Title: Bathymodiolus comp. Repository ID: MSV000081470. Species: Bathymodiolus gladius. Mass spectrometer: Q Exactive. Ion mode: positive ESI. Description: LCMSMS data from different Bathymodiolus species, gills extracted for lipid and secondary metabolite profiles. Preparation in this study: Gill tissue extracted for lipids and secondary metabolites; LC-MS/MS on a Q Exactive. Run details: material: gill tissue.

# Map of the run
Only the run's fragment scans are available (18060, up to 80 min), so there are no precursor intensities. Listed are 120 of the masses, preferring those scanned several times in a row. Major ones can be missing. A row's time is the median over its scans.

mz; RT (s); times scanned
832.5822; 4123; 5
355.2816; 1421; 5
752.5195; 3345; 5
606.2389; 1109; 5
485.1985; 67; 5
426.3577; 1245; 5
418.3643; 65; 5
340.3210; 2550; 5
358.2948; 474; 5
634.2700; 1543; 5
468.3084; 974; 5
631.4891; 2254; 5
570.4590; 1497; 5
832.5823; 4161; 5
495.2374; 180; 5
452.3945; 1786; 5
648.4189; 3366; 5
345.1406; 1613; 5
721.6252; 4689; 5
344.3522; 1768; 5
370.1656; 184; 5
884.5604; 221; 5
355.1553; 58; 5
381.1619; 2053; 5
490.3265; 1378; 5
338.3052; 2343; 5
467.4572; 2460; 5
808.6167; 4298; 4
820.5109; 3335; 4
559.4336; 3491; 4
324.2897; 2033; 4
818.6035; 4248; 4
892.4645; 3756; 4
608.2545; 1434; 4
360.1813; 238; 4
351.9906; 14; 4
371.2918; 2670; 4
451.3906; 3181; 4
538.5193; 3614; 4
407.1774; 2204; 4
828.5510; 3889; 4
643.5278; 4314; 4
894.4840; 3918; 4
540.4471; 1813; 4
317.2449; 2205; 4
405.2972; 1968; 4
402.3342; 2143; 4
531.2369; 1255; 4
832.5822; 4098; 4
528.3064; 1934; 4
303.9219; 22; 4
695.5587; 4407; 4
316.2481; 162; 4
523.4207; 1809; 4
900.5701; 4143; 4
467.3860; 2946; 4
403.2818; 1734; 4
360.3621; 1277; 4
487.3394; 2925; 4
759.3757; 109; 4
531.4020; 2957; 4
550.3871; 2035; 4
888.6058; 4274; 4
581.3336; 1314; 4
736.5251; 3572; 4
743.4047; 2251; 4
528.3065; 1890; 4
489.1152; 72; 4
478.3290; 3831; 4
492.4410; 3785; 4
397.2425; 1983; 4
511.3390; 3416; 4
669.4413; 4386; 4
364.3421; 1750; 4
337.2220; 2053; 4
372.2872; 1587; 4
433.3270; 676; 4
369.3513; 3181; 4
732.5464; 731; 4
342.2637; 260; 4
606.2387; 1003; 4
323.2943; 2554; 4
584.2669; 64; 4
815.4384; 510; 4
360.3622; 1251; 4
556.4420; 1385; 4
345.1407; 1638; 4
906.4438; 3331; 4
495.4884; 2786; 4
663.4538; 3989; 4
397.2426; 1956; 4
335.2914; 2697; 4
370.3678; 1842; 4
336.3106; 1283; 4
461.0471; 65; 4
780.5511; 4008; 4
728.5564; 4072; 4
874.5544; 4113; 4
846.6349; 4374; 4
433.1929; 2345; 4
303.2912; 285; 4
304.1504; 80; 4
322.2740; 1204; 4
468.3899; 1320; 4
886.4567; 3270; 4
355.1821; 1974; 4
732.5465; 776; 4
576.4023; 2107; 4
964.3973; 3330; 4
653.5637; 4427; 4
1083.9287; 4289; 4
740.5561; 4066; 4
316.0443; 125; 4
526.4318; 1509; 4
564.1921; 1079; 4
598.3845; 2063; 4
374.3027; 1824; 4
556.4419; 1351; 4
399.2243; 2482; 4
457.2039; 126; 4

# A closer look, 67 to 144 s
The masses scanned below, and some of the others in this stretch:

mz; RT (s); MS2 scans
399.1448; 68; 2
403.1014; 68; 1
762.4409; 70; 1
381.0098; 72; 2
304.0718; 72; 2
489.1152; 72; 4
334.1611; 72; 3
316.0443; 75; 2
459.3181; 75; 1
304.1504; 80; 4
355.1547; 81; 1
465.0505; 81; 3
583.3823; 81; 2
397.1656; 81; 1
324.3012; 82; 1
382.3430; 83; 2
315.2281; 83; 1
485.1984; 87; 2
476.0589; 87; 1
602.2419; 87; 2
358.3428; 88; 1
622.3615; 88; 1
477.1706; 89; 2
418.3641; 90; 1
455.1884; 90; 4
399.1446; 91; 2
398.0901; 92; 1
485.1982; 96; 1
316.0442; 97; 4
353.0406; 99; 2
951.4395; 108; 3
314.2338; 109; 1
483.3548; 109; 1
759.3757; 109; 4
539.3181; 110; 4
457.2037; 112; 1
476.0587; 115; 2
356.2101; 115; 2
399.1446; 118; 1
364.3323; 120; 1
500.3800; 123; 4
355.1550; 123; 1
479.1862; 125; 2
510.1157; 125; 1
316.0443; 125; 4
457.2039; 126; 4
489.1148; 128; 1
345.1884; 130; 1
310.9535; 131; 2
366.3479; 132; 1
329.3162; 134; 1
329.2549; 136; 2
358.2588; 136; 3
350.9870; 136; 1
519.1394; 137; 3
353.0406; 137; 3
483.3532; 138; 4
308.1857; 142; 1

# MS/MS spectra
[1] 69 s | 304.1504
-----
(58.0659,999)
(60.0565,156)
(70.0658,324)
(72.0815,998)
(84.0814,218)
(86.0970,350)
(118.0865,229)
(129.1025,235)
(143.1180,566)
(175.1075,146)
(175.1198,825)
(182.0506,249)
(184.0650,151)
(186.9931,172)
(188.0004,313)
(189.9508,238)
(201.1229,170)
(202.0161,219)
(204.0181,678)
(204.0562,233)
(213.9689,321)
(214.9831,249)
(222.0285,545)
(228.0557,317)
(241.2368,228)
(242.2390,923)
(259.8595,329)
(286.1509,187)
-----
Neutral losses: C5H7NO3 to 175.1075. Ion formula probably C12H22N3O6+. This scan alone may not settle the call.

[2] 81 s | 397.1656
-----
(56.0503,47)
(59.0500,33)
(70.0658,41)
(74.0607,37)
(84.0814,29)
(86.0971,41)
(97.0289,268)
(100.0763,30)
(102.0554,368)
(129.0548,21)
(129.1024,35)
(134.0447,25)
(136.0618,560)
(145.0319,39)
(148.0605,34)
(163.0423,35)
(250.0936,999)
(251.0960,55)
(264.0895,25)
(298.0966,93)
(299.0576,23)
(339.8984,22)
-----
Ion formula probably C16H25N6O4S+. Class: 5'-deoxyribonucleosides.

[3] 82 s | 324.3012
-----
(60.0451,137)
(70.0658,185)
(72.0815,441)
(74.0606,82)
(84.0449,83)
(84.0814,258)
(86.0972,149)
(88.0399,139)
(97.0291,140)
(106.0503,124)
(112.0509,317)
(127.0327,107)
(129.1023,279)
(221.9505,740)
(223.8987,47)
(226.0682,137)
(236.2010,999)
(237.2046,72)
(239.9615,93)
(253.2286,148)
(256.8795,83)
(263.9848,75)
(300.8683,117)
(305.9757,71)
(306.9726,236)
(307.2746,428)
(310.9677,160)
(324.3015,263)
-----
Neutral losses: NH3 to 307.2746. Peaks explained: 307.2746 C19H35N2O+, 236.2010 C15H26NO+, 72.0815 C4H10N+. Ion formula probably C19H38N3O+.

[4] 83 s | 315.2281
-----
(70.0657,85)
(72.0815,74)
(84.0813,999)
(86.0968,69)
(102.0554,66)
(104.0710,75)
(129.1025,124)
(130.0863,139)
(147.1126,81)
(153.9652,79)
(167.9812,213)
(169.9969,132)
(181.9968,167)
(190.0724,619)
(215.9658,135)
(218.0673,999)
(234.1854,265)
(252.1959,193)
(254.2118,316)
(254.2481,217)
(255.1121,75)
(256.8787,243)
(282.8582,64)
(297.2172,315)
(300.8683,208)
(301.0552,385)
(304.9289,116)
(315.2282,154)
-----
Ion formula probably C16H31N2O4+.

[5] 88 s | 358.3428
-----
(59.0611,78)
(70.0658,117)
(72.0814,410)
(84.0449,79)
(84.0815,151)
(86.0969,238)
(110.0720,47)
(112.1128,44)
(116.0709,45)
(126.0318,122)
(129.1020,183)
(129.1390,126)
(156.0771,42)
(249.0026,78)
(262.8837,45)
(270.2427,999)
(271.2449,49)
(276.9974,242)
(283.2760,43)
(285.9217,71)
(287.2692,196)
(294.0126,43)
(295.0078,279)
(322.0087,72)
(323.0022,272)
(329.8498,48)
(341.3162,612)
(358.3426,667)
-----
Peaks explained: 270.2427 C16H32NO2+, 86.0969 C5H12N+, 72.0814 C4H10N+. Likely formula C20H43N3O2 ([M+H]+, ion C20H44N3O2+).

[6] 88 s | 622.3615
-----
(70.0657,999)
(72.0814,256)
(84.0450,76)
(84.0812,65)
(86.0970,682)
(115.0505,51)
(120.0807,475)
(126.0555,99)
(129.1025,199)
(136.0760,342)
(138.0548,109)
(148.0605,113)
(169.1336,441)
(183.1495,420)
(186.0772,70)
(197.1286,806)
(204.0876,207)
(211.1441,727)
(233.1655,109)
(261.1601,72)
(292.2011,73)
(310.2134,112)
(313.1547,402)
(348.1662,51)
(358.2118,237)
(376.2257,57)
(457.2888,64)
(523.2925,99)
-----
Small ions: 169.1336 C9H17N2O+, 136.0760 C8H10NO+, 120.0807 C8H10N+, 86.0970 C5H12N+, 70.0657 C4H8N+. Possible markers: 136.0760 (tyrosine immonium), 120.0807 (phenylalanine immonium), 86.0970 (leucine or isoleucine immonium).

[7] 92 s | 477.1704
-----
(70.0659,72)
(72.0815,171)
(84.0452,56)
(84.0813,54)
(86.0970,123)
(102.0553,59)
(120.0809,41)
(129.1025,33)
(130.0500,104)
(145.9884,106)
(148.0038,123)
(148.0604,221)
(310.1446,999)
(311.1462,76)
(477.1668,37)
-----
Small ions: 130.0500 C5H8NO3+, 102.0553 C4H8NO2+, 86.0970 C5H12N+, 84.0813 C5H10N+, 72.0815 C4H10N+.

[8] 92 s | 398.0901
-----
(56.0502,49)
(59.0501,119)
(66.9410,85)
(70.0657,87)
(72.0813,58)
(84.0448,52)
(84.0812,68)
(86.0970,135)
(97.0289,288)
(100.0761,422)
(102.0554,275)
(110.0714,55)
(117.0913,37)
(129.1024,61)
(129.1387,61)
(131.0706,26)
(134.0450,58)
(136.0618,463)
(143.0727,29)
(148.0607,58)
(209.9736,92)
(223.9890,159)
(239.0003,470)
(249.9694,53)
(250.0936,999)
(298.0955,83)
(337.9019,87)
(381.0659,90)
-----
Small ions: 136.0618 C5H6N5+, 102.0554 C4H8NO2+, 100.0761 C5H10NO+, 97.0289 C5H5O2+, 86.0970 C5H12N+. Possible markers: 136.0618 (protonated adenine).

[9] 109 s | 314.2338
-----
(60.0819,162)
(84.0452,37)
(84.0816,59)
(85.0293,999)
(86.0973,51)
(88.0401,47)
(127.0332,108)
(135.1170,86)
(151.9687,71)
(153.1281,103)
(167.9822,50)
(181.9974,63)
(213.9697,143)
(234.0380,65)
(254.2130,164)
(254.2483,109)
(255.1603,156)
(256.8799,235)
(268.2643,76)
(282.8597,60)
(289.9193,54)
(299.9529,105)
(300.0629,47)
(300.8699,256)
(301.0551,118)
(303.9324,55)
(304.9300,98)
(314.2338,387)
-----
CAR 10:1, C17H31NO4, [M+H]+; acylcarnitine by its class-specific fragments.

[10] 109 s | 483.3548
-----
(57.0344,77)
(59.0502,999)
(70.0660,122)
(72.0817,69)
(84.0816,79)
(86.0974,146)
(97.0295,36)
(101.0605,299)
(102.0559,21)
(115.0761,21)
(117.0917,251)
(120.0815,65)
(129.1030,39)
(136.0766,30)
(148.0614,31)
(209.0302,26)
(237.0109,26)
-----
Small ions: 120.0815 C8H10N+, 117.0917 C6H13O2+, 101.0605 C5H9O2+.

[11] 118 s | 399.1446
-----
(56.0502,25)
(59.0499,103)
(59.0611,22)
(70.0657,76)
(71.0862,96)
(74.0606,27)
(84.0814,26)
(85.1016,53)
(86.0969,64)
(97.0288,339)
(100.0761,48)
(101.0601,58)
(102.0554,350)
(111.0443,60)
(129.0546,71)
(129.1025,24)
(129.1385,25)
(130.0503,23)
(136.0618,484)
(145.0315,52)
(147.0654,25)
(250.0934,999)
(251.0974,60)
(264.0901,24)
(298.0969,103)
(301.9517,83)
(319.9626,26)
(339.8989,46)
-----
Peaks explained: 298.0969 C11H16N5O3S+, 250.0934 C10H12N5O3+, 102.0554 C4H8NO2+, 97.0288 C5H5O2+. S-adenosyl-L-methionine, C[S+](CCC(N)C(=O)O)CC1OC(n2cnc3c(N)ncnc32)C(O)C1O or a close isomer (C15H23N6O5S, [M]+). Class: 5'-deoxyribonucleosides.

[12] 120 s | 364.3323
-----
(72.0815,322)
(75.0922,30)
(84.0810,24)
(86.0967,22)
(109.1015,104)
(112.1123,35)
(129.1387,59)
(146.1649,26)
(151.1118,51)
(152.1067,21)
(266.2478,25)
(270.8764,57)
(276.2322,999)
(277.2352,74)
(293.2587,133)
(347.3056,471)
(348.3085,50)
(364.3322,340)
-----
Fragments: 293.2587 C18H33N2O+, 276.2322 C18H30NO+, 72.0815 C4H10N+. Likely formula C22H41N3O ([M+H]+, ion C22H42N3O+).
Ranked candidates for C22H41N3O [M+H]+:
- CC(C)=CCCC(C)=CCCC(C)=CC(=O)NCCCNCCCCN (in silico) 0.10
- CC(C)=CCCC(C)=CCCC(C)=CC(=O)NCCCCNCCCN (in silico) 0.04
- something else 0.86

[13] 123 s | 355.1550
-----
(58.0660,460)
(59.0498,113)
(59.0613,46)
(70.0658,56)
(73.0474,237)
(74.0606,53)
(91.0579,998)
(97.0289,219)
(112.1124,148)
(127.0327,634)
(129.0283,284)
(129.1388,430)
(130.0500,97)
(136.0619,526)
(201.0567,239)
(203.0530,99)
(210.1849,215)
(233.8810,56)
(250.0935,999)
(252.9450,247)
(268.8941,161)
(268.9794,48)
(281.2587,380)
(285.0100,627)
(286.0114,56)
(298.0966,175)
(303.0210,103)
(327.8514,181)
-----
[M]+ of C14H23N6O3S, probably S-Adenosylmethioninamine, C[S+](CCCN)CC1OC(n2cnc3c(N)ncnc32)C(O)C1O. Class: 5'-deoxyribonucleosides.
Ranked candidates for C14H23N6O3S [M]+:
- S-Adenosylmethioninamine, C[S+](CCCN)CC1OC(n2cnc3c(N)ncnc32)C(O)C1O 0.72
- something else 0.28

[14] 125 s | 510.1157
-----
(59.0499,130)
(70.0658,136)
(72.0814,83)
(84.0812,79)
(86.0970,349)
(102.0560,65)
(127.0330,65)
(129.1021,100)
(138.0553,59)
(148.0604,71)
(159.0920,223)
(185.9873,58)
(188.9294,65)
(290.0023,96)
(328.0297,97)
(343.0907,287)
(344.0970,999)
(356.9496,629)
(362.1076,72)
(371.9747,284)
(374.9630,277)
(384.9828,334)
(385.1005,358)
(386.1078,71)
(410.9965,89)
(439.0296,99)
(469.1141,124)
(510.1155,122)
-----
Small ions: 159.0920 C10H11N2+, 86.0970 C5H12N+, 84.0812 C5H10N+, 72.0814 C4H10N+, 70.0658 C4H8N+. Possible markers: 159.0920 (tryptophan immonium), 86.0970 (leucine or isoleucine immonium).

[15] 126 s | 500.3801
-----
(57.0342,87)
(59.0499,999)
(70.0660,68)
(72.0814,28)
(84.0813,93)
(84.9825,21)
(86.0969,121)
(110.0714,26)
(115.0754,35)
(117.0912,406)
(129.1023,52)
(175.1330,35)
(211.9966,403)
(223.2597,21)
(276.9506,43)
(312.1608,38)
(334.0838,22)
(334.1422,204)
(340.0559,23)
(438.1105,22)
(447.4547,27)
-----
Peaks explained: 117.0912 C6H13O2+, 59.0499 C3H7O+, 57.0342 C3H5O+. Tentatively PPG (8), CC(O)COC(C)COC(C)COC(C)COC(C)COC(C)COC(C)COC(C)CO (C24H50O9, [M+NH4]+).
Ranked candidates for C24H50O9 [M+NH4]+:
- PPG (8), CC(O)COC(C)COC(C)COC(C)COC(C)COC(C)COC(C)COC(C)CO 0.59
- CC(O)COC(C)COC(C)COC(C)COCC(C)OCC(C)OCC(C)OCC(C)O 0.06
- something else 0.35

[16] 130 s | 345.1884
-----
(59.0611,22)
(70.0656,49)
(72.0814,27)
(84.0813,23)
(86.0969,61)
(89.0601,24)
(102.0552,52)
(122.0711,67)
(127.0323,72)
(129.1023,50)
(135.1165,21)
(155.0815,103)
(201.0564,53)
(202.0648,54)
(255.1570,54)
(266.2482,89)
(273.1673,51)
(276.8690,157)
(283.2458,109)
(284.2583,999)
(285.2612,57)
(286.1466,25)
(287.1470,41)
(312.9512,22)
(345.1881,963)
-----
Small ions: 155.0815 C7H11N2O2+, 129.1023 C6H13N2O+, 102.0552 C4H8NO2+, 86.0969 C5H12N+.

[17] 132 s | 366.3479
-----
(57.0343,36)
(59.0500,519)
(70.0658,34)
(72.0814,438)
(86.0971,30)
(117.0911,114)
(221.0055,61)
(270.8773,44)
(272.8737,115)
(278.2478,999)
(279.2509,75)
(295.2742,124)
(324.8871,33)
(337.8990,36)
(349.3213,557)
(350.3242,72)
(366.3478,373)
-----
Neutral losses: NH3 to 349.3213. Likely formula C22H43N3O ([M+H]+, ion C22H44N3O+).

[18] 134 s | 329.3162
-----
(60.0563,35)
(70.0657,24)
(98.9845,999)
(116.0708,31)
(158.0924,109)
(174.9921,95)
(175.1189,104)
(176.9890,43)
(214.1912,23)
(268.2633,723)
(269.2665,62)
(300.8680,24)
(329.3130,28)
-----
Likely formula C19H40N2O2 ([M+H]+, ion C19H41N2O2+). Much of the strong signal is not assigned to this ion.

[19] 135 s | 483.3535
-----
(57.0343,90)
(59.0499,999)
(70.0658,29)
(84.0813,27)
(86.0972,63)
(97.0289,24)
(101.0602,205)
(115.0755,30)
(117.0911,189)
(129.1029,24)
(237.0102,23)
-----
Tentatively PPG (8), CC(O)COC(C)COC(C)COC(C)COC(C)COC(C)COC(C)COC(C)CO (C24H50O9, [M+H]+). Class: Organooxygen compounds.
Ranked candidates for C24H50O9 [M+H]+:
- PPG (8), CC(O)COC(C)COC(C)COC(C)COC(C)COC(C)COC(C)COC(C)CO 0.57
- something else 0.43

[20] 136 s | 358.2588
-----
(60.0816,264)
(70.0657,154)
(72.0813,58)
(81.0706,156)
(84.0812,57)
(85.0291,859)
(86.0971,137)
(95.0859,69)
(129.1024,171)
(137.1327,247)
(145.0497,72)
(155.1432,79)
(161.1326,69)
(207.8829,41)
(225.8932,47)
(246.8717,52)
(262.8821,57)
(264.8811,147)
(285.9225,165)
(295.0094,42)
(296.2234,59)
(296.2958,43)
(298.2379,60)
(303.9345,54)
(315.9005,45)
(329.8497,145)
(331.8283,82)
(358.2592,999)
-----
Level 3: CAR 12:1;O | C19H35NO5 | [M+H]+. The places of the oxygens and of any double bond are not determined.

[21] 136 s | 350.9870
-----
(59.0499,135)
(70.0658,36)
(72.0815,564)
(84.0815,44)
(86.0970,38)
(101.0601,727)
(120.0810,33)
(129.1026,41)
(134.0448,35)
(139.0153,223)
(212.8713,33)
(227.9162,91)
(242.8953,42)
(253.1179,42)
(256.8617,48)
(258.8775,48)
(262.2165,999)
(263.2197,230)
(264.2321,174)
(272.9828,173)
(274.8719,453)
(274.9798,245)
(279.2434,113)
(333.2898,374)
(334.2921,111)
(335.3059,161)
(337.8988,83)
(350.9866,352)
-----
Small ions: 101.0601 C5H9O2+, 72.0815 C4H10N+.

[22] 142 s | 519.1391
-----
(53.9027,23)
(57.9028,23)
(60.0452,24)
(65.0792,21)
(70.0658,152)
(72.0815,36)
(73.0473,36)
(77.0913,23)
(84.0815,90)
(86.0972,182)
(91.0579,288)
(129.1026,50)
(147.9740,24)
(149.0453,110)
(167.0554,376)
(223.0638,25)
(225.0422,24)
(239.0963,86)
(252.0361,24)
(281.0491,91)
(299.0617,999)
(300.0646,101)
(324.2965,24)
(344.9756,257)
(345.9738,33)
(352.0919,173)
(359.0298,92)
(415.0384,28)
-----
Reads as siloxane background ion.

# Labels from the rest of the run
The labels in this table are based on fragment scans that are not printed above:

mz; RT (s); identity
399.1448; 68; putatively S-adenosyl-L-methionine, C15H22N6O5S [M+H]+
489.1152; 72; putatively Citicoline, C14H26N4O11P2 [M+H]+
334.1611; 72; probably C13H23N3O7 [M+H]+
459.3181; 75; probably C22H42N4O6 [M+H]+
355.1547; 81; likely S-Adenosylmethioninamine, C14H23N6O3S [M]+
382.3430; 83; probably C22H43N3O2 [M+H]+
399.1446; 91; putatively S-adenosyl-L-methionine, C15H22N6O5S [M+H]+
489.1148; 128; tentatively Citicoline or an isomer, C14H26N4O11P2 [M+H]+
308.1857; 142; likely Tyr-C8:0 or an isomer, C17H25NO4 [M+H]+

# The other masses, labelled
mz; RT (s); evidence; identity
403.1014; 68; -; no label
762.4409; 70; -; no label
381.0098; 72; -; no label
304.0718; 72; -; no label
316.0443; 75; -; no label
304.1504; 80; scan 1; tentatively C12H22N3O6+
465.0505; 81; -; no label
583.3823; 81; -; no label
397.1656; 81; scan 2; tentatively C16H25N6O4S+
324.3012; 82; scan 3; tentatively C19H38N3O+
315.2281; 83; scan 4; tentatively C16H31N2O4+
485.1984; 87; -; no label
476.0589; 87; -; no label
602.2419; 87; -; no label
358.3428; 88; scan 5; probably C20H43N3O2 [M+H]+
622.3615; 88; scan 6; no label
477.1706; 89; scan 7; no label
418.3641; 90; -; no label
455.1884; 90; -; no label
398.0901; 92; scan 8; no label
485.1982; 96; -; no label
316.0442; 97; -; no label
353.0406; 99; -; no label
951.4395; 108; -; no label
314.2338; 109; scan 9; CAR 10:1, C17H31NO4 [M+H]+
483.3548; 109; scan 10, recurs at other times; no label (perhaps background, or a peak's tail)
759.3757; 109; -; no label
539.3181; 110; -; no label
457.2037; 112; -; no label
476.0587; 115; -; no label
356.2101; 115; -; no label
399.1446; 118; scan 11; S-adenosyl-L-methionine or an isomer, C15H23N6O5S [M]+
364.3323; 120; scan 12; probably C22H41N3O [M+H]+
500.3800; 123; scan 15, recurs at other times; tentatively PPG (8), C24H50O9 [M+NH4]+, usually a lab contaminant (perhaps background, or a peak's tail)
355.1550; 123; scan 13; likely S-Adenosylmethioninamine, C14H23N6O3S [M]+
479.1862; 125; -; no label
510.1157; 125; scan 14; no label
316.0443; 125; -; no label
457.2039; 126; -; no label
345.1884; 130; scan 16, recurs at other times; no label (perhaps background, or a peak's tail)
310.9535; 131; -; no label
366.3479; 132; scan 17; probably C22H43N3O [M+H]+
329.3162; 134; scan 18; probably C19H40N2O2 [M+H]+ (the spectrum may be mixed)
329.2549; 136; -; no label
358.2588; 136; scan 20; CAR 12:1;O, C19H35NO5 [M+H]+
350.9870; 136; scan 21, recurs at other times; no label (perhaps background, or a peak's tail)
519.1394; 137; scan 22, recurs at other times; probably a siloxane background ion (perhaps background, or a peak's tail)
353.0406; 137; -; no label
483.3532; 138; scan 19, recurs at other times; tentatively PPG (8), C24H50O9 [M+H]+, usually a lab contaminant (perhaps background, or a peak's tail)